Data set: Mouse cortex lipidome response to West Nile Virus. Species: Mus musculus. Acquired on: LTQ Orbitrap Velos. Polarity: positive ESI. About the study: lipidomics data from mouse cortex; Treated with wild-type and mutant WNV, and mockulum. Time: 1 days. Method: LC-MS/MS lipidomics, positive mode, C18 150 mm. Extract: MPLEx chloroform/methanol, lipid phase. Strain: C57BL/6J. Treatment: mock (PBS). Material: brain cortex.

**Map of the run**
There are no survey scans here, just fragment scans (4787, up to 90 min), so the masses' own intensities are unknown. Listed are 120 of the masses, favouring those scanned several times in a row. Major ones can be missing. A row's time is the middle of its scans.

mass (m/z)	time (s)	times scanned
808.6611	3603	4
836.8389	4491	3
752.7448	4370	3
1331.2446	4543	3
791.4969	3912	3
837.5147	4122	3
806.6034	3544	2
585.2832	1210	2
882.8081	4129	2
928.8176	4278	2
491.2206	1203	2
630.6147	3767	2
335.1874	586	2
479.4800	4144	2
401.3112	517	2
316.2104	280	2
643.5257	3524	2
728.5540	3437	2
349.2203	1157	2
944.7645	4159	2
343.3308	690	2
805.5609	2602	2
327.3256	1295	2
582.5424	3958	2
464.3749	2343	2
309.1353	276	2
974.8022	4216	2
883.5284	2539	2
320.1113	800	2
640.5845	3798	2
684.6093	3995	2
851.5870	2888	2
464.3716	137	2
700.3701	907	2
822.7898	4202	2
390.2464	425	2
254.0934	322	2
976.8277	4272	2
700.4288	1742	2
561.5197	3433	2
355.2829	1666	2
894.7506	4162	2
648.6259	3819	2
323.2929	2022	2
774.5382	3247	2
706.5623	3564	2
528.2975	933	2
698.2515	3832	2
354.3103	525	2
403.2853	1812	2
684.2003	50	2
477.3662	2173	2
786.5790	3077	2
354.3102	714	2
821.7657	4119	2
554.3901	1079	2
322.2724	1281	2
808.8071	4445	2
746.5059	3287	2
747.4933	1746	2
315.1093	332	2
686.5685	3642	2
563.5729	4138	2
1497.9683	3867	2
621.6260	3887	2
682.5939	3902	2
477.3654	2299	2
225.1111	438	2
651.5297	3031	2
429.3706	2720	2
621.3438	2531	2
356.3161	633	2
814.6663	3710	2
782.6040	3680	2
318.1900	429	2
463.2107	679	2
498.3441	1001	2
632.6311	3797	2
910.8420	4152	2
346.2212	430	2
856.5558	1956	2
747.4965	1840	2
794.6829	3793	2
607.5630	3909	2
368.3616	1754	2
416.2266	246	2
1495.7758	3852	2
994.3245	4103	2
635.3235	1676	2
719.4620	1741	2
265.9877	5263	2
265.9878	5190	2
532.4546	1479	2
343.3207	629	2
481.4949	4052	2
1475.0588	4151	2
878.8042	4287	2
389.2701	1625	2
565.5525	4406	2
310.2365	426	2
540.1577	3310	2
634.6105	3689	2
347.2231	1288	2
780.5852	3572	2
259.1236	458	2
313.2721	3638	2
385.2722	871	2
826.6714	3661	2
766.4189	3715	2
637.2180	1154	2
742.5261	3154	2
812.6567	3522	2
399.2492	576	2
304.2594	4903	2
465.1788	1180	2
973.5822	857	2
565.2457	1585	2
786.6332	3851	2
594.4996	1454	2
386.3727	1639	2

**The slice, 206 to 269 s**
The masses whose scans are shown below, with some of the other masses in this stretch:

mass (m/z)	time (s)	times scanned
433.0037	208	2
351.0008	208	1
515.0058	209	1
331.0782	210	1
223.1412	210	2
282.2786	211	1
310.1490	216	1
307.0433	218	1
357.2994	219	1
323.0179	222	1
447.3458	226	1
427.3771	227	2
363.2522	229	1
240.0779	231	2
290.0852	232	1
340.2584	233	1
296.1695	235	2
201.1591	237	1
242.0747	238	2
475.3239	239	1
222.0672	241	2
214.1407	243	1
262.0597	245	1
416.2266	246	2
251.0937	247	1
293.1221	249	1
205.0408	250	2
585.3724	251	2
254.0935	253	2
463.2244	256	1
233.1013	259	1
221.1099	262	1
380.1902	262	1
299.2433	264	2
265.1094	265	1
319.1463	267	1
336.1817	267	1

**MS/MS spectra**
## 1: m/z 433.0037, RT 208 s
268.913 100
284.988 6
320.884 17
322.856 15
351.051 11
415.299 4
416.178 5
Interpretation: Reads as inorganic or metal-containing ion. This scan alone may not settle the call.

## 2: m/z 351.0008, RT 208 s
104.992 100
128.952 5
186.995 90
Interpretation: Probably not a sample metabolite as such: salt cluster ion, C8H12O8Na5+.

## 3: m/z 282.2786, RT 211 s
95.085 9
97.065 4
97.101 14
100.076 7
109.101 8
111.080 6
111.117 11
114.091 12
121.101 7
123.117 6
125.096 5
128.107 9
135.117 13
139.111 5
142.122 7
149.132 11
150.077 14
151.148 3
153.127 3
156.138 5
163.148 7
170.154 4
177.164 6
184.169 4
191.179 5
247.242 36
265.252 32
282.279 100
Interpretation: A weak lead: FA 18:1 amide, C18H35NO, [M+H]+.
Assigned peaks:
- 95.085 C7H11+
- 97.065 C6H9O+
- 97.101 C7H13+
- 100.076 C5H10NO+
- 109.101 C8H13+
- 111.080 C7H11O+
- 111.117 C8H15+
- 114.091 C6H12NO+
- 121.101 C9H13+
- 123.117 C9H15+
- 125.096 C8H13O+
- 128.107 C7H14NO+
- 135.117 C10H15+
- 139.111 C9H15O+
- 142.122 C8H16NO+
- 149.132 C11H17+
- 151.148 C11H19+
- 153.127 C10H17O+
- 156.138 C9H18NO+
- 170.154 C10H20NO+
- 184.169 C11H22NO+ (C7H14 lost)
- 247.242 C18H31+ (H2O + NH3 lost)
- 265.252 C18H33O+ (NH3 lost)
- 282.279 precursor

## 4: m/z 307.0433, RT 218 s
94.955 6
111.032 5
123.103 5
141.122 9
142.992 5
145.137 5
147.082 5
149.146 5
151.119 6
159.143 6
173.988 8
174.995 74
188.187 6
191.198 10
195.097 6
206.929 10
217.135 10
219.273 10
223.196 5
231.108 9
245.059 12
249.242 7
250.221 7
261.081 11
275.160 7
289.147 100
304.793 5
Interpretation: Best ion formula, uncertain: C14H11O8+. This scan alone may not settle the call. Much of the strong signal is not assigned to this ion.

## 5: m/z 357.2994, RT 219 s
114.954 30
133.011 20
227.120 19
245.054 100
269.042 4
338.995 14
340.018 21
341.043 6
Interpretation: Best ion formula, uncertain: C21H41O4+. This scan alone may not settle the call. Much of the strong signal is not assigned to this ion.

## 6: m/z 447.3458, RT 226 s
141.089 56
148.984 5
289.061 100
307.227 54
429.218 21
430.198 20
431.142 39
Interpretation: Best ion formula, uncertain: C28H47O4+. Much of the strong signal is not assigned to this ion.

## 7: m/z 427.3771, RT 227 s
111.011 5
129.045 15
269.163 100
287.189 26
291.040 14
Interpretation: The ion is C26H51O4+. This scan alone may not settle the call. Much of the strong signal is not assigned to this ion.

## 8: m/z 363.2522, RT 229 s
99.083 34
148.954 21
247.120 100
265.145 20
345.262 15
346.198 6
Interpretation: Best ion formula, uncertain: C22H35O4+. This scan alone may not settle the call. Much of the strong signal is not assigned to this ion.

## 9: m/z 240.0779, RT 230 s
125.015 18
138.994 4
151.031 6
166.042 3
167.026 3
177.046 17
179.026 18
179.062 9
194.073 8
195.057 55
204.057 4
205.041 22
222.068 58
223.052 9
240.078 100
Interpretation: [M+H]+ of C12H14ClNO2, probably Hydroxynorketamine, NC1(c2ccccc2Cl)CCCC(O)C1=O. Likely class: Benzene and substituted derivatives.
Assigned peaks:
- 125.015 C7H6Cl+ chlorobenzyl
- 138.994 C7H4ClO+
- 151.031 C9H8Cl+ (C3H7NO2 lost)
- 166.042 C9H9ClN+ (C3H6O2 lost)
- 167.026 C9H8ClO+ (C3H7NO lost)
- 177.046 C11H10Cl+ (CH5NO2 lost)
- 179.026 C10H8ClO+ (C2H7NO lost)
- 179.062 C11H12Cl+ (CH3NO2 lost)
- 194.073 C11H13ClN+ (CH2O2 lost)
- 195.057 C11H12ClO+ (CH3NO lost)
- 204.057 C12H11ClN+ (2 H2O lost)
- 205.041 C12H10ClO+ (H2O + NH3 lost)
- 222.068 C12H13ClNO+ (H2O lost)
- 223.052 C12H12ClO2+ (NH3 lost)
- 240.078 precursor
Ranked candidates for C12H14ClNO2 [M+H]+:
- 0.72 Hydroxynorketamine, NC1(c2ccccc2Cl)CCCC(O)C1=O
- 0.05 2-amino-2-(2-chlorophenyl)-5-hydroxycyclohexan-1-one, NC1(c2ccccc2Cl)CCC(O)CC1=O
- 0.23 not listed

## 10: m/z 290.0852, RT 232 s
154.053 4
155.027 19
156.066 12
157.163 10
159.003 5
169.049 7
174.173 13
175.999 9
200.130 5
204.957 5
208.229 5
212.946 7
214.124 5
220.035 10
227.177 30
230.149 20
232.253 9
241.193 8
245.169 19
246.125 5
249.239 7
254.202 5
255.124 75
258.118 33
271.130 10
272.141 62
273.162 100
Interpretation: The ion is C10H13N5NaO4+. Another ion of the same compound would help confirm this. Much of the strong signal is not assigned to this ion.

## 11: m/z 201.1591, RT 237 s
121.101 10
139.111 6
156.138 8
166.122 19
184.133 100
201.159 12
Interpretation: [M+H]+ of C10H20N2O2; a weak lead is decanediamide, NC(=O)CCCCCCCCC(N)=O or something close to it. Likely class: Fatty Acyls.
Assigned peaks:
- 121.101 C9H13+
- 139.111 C9H15O+ (CH6N2O lost)
- 156.138 C9H18NO+ (CH3NO lost)
- 166.122 C10H16NO+ (H2O + NH3 lost)
- 184.133 C10H18NO2+ (NH3 lost)
- 201.159 precursor
Ranked candidates for C10H20N2O2 [M+H]+:
- 0.37 decanediamide, NC(=O)CCCCCCCCC(N)=O
- 0.03 2-methylnonanediamide, CC(CCCCCCC(N)=O)C(N)=O
- 0.60 not listed

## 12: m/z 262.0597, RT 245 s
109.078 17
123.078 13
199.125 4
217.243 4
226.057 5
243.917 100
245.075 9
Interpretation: The ion is C12H14ClNNaO2+. Another ion of the same compound would help confirm this. Much of the strong signal is not assigned to this ion.

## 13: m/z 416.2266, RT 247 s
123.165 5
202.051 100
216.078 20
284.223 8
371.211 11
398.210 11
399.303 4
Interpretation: C20H34NO8+; most likely C20H33NO8 as [M+H]+. No structure assigned. This scan alone may not settle the call.
Assigned peaks:
- 202.051 C11H8NO3+
- 216.078 C13H12O3+•
- 284.223 C16H30NO3+
Ranked candidates for C20H33NO8 [M+H]+:
- 0.15 COC(=O)CCC(=O)OC1CC(C)(C)N(CCOC(=O)CCC(=O)O)C(C)(C)C1 (in silico)
- 0.85 not listed

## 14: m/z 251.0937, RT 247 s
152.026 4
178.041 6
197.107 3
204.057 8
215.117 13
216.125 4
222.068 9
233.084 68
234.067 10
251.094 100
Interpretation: C13H16ClN2O+; most likely C13H15ClN2O as [M+H]+. No structure assigned.
Assigned peaks:
- 152.026 C8H7ClN+ (C5H9NO lost)
- 178.041 C10H9ClN+ (C3H7NO lost)
- 197.107 C13H13N2+
- 204.057 C12H11ClN+ (CH5NO lost)
- 215.117 C13H15N2O+ (HCl lost)
- 222.068 C12H13ClNO+ (CH3N lost)
- 233.084 C13H14ClN2+ (H2O lost)
- 234.067 C13H13ClNO+ (NH3 lost)
- 251.094 precursor

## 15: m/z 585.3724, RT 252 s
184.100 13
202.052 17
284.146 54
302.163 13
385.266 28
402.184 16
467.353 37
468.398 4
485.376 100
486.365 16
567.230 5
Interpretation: Best ion formula, uncertain: C30H53N2O9+. This scan alone may not settle the call.

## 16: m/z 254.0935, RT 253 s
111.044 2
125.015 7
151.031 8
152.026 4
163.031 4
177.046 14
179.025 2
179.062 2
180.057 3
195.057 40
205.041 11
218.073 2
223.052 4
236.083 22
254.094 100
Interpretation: C13H17ClNO2+; most likely C13H16ClNO2 as [M+H]+. No structure assigned.
Assigned peaks:
- 111.044 C6H7O2+
- 125.015 C7H6Cl+
- 151.031 C9H8Cl+
- 152.026 C8H7ClN+
- 163.031 C10H8Cl+ (C3H9NO2 lost)
- 177.046 C11H10Cl+ (C2H7NO2 lost)
- 179.025 C10H8ClO+ (C3H9NO lost)
- 179.062 C11H12Cl+ (C2H5NO2 lost)
- 180.057 C10H11ClN+ (C3H6O2 lost)
- 195.057 C11H12ClO+ (C2H5NO lost)
- 205.041 C12H10ClO+
- 218.073 C13H13ClN+ (2 H2O lost)
- 223.052 C12H12ClO2+ (CH5N lost)
- 236.083 C13H15ClNO+ (H2O lost)
- 254.094 precursor
Ranked candidates for C13H16ClNO2 [M+H]+:
- 0.38 Cyclohexanone, 2-(2-chlorophenyl)-6-hydroxy-2-(methylamino), CNC1(c2ccccc2Cl)CCCC(O)C1=O
- 0.11 CNC1(c2ccccc2Cl)CCC(O)CC1=O
- 0.06 4-Hydroxyketamine, CNC1(c2ccccc2Cl)CC(O)CCC1=O
- 0.45 not listed

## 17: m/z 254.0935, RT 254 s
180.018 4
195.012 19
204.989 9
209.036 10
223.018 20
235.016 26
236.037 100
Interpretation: The ion is C13H17ClNO2+. This scan alone may not settle the call. Much of the strong signal is not assigned to this ion.

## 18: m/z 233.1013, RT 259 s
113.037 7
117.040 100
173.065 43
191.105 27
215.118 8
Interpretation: The ion is C10H17O6+. This scan alone may not settle the call.

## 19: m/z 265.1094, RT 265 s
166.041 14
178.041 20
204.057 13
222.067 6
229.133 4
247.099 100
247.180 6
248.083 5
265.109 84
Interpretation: Best ion formula, uncertain: C14H18ClN2O+.
Assigned peaks:
- 166.041 C9H9ClN+ (C5H9NO lost)
- 178.041 C10H9ClN+ (C4H9NO lost)
- 204.057 C12H11ClN+ (C2H7NO lost)
- 222.067 C12H13ClNO+ (C2H5N lost)
- 229.133 C14H17N2O+ (HCl lost)
- 247.099 C14H16ClN2+ (H2O lost)
- 248.083 C14H15ClNO+ (NH3 lost)
- 265.109 precursor

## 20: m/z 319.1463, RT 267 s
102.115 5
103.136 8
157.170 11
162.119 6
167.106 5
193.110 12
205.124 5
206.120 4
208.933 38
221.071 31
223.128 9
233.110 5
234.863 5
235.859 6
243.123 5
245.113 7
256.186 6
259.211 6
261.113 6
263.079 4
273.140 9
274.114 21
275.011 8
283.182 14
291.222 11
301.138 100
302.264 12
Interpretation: Losses from the precursor: H2O to 301.138.

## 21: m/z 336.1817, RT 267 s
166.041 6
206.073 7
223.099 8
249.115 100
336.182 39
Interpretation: C18H27ClN3O+; most likely C18H26ClN3O as [M+H]+. No structure assigned.
Assigned peaks:
- 166.041 C9H9ClN+
- 206.073 C12H13ClN+
- 223.099 C12H16ClN2+
- 249.115 C14H18ClN2+ (C4H9NO lost)
- 336.182 precursor

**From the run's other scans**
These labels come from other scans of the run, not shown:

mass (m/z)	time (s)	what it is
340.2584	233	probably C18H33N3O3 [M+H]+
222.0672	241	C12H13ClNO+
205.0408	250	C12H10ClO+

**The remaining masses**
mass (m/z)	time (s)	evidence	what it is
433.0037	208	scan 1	probably an inorganic or metal-containing ion
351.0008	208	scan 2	probably a salt cluster ion
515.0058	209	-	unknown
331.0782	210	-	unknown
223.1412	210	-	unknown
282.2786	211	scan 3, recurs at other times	tentatively FA 18:1 amide, C18H35NO [M+H]+, usually a lab contaminant (perhaps background, or a peak's tail)
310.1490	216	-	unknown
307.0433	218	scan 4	tentatively C14H11O8+ (the spectrum may be mixed)
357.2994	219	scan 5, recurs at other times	tentatively C21H41O4+ (the spectrum may be mixed) (perhaps background, or a peak's tail)
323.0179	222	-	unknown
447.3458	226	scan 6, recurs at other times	tentatively C28H47O4+ (the spectrum may be mixed) (perhaps background, or a peak's tail)
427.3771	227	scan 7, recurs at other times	probably C26H51O4+ (the spectrum may be mixed) (perhaps background, or a peak's tail)
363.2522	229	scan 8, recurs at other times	tentatively C22H35O4+ (the spectrum may be mixed) (perhaps background, or a peak's tail)
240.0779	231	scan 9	likely Hydroxynorketamine, C12H14ClNO2 [M+H]+
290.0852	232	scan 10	probably C10H13N5NaO4+ (the spectrum may be mixed)
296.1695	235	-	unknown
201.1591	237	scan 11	tentatively decanediamide or an isomer, C10H20N2O2 [M+H]+
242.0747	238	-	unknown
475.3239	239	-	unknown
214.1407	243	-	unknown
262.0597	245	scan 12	probably C12H14ClNNaO2+ (the spectrum may be mixed)
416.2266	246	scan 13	probably C20H33NO8 [M+H]+
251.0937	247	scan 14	probably C13H15ClN2O [M+H]+
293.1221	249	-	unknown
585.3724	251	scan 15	tentatively C30H53N2O9+
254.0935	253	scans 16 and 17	probably C13H16ClNO2 [M+H]+
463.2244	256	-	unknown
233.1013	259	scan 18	probably C10H17O6+
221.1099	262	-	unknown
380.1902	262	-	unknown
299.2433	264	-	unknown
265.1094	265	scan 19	tentatively C14H18ClN2O+
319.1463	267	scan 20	unknown
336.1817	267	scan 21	probably C18H26ClN3O [M+H]+